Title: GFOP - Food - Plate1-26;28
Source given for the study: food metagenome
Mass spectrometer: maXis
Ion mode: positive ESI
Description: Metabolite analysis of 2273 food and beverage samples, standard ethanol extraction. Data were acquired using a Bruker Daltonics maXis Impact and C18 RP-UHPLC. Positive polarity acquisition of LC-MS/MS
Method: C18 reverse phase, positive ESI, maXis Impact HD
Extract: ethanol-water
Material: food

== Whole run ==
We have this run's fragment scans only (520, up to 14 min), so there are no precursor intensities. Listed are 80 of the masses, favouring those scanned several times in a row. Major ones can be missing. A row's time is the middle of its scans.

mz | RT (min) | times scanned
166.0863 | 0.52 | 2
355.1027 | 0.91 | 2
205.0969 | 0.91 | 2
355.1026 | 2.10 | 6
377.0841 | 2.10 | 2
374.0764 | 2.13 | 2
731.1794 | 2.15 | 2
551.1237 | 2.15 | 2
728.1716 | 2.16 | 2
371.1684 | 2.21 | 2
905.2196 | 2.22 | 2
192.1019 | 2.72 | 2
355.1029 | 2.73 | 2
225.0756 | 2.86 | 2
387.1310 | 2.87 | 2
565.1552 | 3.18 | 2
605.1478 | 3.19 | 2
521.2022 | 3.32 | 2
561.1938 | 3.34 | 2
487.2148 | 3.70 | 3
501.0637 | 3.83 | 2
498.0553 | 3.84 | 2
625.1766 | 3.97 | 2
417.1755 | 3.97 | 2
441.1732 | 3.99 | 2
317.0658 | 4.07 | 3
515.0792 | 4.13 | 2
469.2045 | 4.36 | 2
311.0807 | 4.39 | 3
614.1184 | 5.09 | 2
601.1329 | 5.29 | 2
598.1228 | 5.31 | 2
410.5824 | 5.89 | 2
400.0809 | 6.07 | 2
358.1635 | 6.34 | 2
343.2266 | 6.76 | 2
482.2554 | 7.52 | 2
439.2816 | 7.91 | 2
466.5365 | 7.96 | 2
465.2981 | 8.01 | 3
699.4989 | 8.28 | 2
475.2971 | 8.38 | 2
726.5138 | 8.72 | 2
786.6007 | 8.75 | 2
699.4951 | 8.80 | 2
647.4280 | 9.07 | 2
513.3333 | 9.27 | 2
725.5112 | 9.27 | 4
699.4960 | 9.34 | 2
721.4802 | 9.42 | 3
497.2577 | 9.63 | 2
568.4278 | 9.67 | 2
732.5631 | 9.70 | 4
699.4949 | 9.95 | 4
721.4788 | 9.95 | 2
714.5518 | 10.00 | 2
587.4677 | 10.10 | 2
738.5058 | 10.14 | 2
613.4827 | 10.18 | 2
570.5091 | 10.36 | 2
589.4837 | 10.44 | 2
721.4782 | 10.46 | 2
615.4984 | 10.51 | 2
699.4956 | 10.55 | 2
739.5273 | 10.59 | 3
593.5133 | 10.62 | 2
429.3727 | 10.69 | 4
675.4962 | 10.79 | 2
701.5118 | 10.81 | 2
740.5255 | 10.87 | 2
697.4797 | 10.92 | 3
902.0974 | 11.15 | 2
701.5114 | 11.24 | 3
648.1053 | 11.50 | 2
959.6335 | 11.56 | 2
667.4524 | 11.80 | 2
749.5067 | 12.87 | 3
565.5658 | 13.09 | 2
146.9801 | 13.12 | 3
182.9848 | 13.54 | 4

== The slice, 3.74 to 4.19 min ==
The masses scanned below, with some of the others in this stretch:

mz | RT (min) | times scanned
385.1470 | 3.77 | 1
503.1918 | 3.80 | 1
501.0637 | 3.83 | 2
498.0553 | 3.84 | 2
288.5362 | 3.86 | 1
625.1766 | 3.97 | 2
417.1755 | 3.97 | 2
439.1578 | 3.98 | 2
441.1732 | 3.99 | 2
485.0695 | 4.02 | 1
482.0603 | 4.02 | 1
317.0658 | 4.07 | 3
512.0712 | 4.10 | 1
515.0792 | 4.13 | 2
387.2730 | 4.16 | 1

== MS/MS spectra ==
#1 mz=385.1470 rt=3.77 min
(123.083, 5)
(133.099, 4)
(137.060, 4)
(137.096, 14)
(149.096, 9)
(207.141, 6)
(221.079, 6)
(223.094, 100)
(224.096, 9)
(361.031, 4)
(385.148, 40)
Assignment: Ion C16H26NaO9+, likely [M+Na]+ of C16H26O9; structure open. Confidence 0.95.
Peak assignments:
  m/z 385.148 C16H26NaO9+ (precursor)
  m/z 223.094 C10H16NaO4+
  m/z 221.079 C10H14NaO4+
  m/z 149.096 C10H13O+
  m/z 137.096 C9H13O+
  m/z 137.060 C8H9O2+

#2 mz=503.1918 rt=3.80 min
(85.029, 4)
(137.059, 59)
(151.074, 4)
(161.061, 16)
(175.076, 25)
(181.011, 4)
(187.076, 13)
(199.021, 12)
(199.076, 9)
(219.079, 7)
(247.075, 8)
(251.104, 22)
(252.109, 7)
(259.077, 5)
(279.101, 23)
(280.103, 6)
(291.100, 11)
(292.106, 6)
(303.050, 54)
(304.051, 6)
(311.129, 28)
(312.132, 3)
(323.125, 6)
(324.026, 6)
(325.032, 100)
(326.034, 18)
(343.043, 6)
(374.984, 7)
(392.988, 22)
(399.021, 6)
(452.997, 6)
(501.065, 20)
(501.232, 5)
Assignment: Ion formula C26H31O10+; adduct and structure open. This scan alone may not settle the call.

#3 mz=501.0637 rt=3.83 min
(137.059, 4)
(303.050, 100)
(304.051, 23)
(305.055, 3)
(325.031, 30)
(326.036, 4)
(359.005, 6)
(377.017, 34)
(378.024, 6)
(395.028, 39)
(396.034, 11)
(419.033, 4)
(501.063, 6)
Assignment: Tentatively Quercetin-3-O-glucuronide, O=C(O)C1OC(Oc2c(-c3ccc(O)c(O)c3)oc3cc(O)cc(O)c3c2=O)C(O)C(O)C1O or a related isomer (C21H18O13, [M+Na]+). Confidence 0.62. Class: Flavonoids.
Structure candidates for C21H18O13 [M+Na]+, most likely first:
  Quercetin-3-O-glucuronide, O=C(O)C1OC(Oc2c(-c3ccc(O)c(O)c3)oc3cc(O)cc(O)c3c2=O)C(O)C(O)C1O 0.29
  Hypolaetin 8-glucuronide, O=C(O)C1OC(Oc2c(O)cc(O)c3c(=O)cc(-c4ccc(O)c(O)c4)oc23)C(O)C(O)C1O 0.07
  O=C(O)C1OC(Oc2cc3oc(-c4ccc(O)c(O)c4)cc(=O)c3c(O)c2O)C(O)C(O)C1O 0.05
  other 0.59
Peak assignments:
  m/z 501.063 C21H18NaO13+ (precursor)
  m/z 325.031 C15H10NaO7+
  m/z 303.050 C15H11O7+
  m/z 137.059 C8H9O2+

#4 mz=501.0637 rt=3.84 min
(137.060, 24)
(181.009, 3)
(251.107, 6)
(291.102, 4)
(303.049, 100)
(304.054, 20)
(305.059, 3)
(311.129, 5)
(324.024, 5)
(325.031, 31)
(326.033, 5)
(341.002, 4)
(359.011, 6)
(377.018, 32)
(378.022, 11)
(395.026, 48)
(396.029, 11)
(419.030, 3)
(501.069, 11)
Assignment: Tentatively Quercetin-3-O-glucuronide, O=C(O)C1OC(Oc2c(-c3ccc(O)c(O)c3)oc3cc(O)cc(O)c3c2=O)C(O)C(O)C1O or a related isomer (C21H18O13, [M+Na]+).

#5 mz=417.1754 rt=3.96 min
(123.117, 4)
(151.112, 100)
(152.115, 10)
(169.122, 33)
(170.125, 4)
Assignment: Ion C19H29O10+, likely [M+H]+ of C19H28O10; structure open. Confidence 0.80.
Peak assignments:
  m/z 169.122 C10H17O2+
  m/z 151.112 C10H15O+
  m/z 123.117 C9H15+

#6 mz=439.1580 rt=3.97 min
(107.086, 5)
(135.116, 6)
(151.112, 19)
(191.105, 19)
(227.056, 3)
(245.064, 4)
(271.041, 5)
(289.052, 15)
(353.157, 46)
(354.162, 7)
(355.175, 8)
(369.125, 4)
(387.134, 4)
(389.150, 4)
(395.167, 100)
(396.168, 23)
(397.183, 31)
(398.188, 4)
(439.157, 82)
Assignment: Appears at about the same time as scan 5, and the two masses fit one molecule, C19H28O10, as [M+H]+ there and [M+Na]+ here. So this ion is probably C19H28NaO10+.
Peak assignments:
  m/z 439.157 C19H28NaO10+ (precursor)
  m/z 395.167 C18H28NaO8+ loss of CO2
  m/z 355.175 C18H27O7+ loss of CHNaO3
  m/z 353.157 C16H26NaO7+ loss of C3H2O3
  m/z 191.105 C10H16NaO2+
  m/z 151.112 C10H15O+
  m/z 135.116 C10H15+
  m/z 107.086 C8H11+

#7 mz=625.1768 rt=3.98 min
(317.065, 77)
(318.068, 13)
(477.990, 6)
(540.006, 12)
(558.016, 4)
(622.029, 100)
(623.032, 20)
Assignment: Ion formula C28H33O16+; adduct and structure open. Some main peaks are unassigned, so the spectrum may be mixed.

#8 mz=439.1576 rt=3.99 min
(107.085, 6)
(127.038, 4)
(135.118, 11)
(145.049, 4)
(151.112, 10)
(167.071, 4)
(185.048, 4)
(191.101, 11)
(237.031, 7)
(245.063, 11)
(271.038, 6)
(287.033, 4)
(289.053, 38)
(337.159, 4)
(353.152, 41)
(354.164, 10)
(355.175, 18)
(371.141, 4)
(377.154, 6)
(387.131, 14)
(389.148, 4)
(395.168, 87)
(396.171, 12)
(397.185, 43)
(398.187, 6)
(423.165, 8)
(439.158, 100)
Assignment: Appears at about the same time as scan 5, and the two masses fit one molecule, C19H28O10, as [M+H]+ there and [M+Na]+ here. That would make the ion C19H28NaO10+.
Peak assignments:
  m/z 439.158 C19H28NaO10+ (precursor)
  m/z 395.168 C18H28NaO8+ loss of CO2
  m/z 355.175 C18H27O7+ loss of CHNaO3
  m/z 289.053 C9H14NaO9+
  m/z 245.063 C8H14NaO7+
  m/z 151.112 C10H15O+
  m/z 145.049 C6H9O4+
  m/z 135.118 C10H15+
  m/z 107.085 C8H11+

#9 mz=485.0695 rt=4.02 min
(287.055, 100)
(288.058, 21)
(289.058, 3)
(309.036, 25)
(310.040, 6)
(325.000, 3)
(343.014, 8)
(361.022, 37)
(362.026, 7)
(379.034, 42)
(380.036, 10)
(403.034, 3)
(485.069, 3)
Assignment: Ion C21H18NaO12+, likely [M+Na]+ of C21H18O12; structure open. Confidence 0.99. Class: Flavonoids.
Structure candidates for C21H18O12 [M+Na]+, most likely first:
  Scutellarein-7-glucuronide, O=C(O)C1OC(Oc2cc3oc(-c4ccc(O)cc4)cc(=O)c3c(O)c2O)C(O)C(O)C1O 0.26
  Luteolin 7-glucuronide, O=C(O)C1OC(Oc2cc(O)c3c(=O)cc(-c4ccc(O)c(O)c4)oc3c2)C(O)C(O)C1O 0.06
  Kaempferol 3-glucuronide, O=C(O)C1OC(Oc2c(-c3ccc(O)cc3)oc3cc(O)cc(O)c3c2=O)C(O)C(O)C1O 0.06
  other 0.62
Peak assignments:
  m/z 485.069 C21H18NaO12+ (precursor)
  m/z 309.036 C15H10NaO6+
  m/z 287.055 C15H11O6+

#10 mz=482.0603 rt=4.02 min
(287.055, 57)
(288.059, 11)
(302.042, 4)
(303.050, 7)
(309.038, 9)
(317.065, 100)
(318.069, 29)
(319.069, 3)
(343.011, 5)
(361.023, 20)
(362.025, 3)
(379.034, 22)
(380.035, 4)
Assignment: Reads as metal adduct ion. Confidence 0.57.

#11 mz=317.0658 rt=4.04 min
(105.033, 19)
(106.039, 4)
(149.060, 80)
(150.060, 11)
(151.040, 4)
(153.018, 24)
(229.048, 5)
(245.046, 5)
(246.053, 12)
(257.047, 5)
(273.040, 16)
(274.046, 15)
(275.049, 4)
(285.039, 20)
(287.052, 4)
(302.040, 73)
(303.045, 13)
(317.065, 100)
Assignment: Ion formula C16H13O7+; adduct and structure open. Confidence 1.00. Class: Flavonoids.
Peak assignments:
  m/z 317.065 C16H13O7+ (precursor)
  m/z 285.039 C15H9O6+ loss of CH4O
  m/z 274.046 C14H10O6+•
  m/z 273.040 C14H9O6+ loss of C2H4O
  m/z 246.053 C13H10O5+•
  m/z 153.018 C7H5O4+
  m/z 149.060 C9H9O2+
  m/z 105.033 C7H5O+

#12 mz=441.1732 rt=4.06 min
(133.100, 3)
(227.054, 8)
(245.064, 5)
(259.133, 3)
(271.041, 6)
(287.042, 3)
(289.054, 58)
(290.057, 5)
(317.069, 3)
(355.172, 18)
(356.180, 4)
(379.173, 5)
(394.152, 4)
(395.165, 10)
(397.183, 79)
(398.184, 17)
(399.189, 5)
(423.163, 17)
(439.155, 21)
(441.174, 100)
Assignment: Ion C19H30NaO10+, likely [M+Na]+ of C19H30O10; structure open. Confidence 0.96.
Structure candidates for C19H30O10 [M+Na]+, most likely first:
  CC(C)C1=CC(OC2OC(COC(=O)CC(=O)O)C(O)C(O)C2O)C(C)(O)CC1 0.17
  C=CC(C)(O)CCC=C(C)COC1OC(COC(=O)CC(=O)O)C(O)C(O)C1O (in silico) 0.05
  other 0.78
Peak assignments:
  m/z 441.174 C19H30NaO10+ (precursor)
  m/z 423.163 C19H28NaO9+ loss of H2O
  m/z 397.183 C18H30NaO8+ loss of CO2
  m/z 379.173 C18H28NaO7+ loss of CH2O3
  m/z 355.172 C16H28NaO7+ loss of C3H2O3
  m/z 289.054 C9H14NaO9+
  m/z 259.133 C16H19O3+
  m/z 245.064 C8H14NaO7+
  m/z 227.054 C10H11O6+
  m/z 133.100 C10H13+

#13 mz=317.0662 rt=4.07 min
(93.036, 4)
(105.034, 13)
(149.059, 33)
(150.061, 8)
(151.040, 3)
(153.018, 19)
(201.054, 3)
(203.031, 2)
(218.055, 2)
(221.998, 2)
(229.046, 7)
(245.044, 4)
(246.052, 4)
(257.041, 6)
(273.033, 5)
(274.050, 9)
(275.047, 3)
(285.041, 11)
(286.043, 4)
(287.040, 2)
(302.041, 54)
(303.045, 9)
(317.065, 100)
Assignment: Ion formula C16H13O7+; adduct and structure open. This scan alone may not settle the call.

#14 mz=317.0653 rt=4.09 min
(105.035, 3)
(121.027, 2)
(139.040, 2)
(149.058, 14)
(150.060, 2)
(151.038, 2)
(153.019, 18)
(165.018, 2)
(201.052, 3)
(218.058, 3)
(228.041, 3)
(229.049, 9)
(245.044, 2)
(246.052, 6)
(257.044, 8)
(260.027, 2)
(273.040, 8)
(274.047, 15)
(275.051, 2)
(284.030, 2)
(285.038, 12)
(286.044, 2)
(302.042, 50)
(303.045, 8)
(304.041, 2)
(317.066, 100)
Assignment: Ion formula C16H13O7+; adduct and structure open. Confidence 1.00. Class: Flavonoids.
Peak assignments:
  m/z 317.066 C16H13O7+ (precursor)
  m/z 302.042 C15H10O7+•
  m/z 274.047 C14H10O6+•
  m/z 273.040 C14H9O6+ loss of C2H4O
  m/z 257.044 C14H9O5+ loss of C2H4O2
  m/z 246.052 C13H10O5+•
  m/z 229.049 C13H9O4+ loss of C3H4O3
  m/z 153.019 C7H5O4+
  m/z 151.038 C8H7O3+

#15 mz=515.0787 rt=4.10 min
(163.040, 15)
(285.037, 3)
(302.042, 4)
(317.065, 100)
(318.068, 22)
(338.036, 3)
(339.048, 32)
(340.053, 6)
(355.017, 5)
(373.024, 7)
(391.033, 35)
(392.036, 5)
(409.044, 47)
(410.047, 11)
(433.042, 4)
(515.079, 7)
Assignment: Ion C22H20NaO13+, likely [M+Na]+ of C22H20O13; structure open. Confidence 0.93.
Peak assignments:
  m/z 515.079 C22H20NaO13+ (precursor)
  m/z 339.048 C16H12NaO7+
  m/z 317.065 C16H13O7+
  m/z 163.040 C9H7O3+

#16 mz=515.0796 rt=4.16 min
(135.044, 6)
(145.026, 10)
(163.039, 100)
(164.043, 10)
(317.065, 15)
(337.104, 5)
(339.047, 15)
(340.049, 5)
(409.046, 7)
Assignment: Ion C22H20NaO13+, likely [M+Na]+ of C22H20O13; structure open. Confidence 0.94. Class: Organooxygen compounds.
Peak assignments:
  m/z 339.047 C16H12NaO7+
  m/z 337.104 C18H18NaO5+
  m/z 317.065 C16H13O7+
  m/z 163.039 C9H7O3+
  m/z 145.026 C7H6NaO2+
  m/z 135.044 C8H7O2+

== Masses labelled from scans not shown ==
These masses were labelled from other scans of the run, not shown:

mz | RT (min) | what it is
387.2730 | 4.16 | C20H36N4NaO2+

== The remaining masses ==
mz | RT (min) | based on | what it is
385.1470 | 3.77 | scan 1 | probably C16H26O9 [M+Na]+
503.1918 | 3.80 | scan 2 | probably C26H31O10+
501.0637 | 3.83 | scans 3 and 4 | tentatively Quercetin-3-O-glucuronide or an isomer, C21H18O13 [M+Na]+
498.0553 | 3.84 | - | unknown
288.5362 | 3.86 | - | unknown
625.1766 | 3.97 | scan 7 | probably C28H33O16+ (the spectrum may be mixed)
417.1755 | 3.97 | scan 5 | probably C19H28O10 [M+H]+
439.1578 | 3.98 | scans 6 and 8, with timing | probably [M+Na]+ of the molecule that gives 417.1755 (C19H28O10)
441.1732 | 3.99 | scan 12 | probably C19H30O10 [M+Na]+
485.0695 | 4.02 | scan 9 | probably C21H18O12 [M+Na]+
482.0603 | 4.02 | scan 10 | probably a metal adduct ion
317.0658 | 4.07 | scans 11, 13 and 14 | C16H13O7+
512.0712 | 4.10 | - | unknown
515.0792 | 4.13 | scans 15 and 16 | probably C22H20O13 [M+Na]+

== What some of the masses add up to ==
- At 3.97 min, 2 masses probably come from one molecule, C19H28O10: 417.1755 [M+H]+ and 439.1578 [M+Na]+.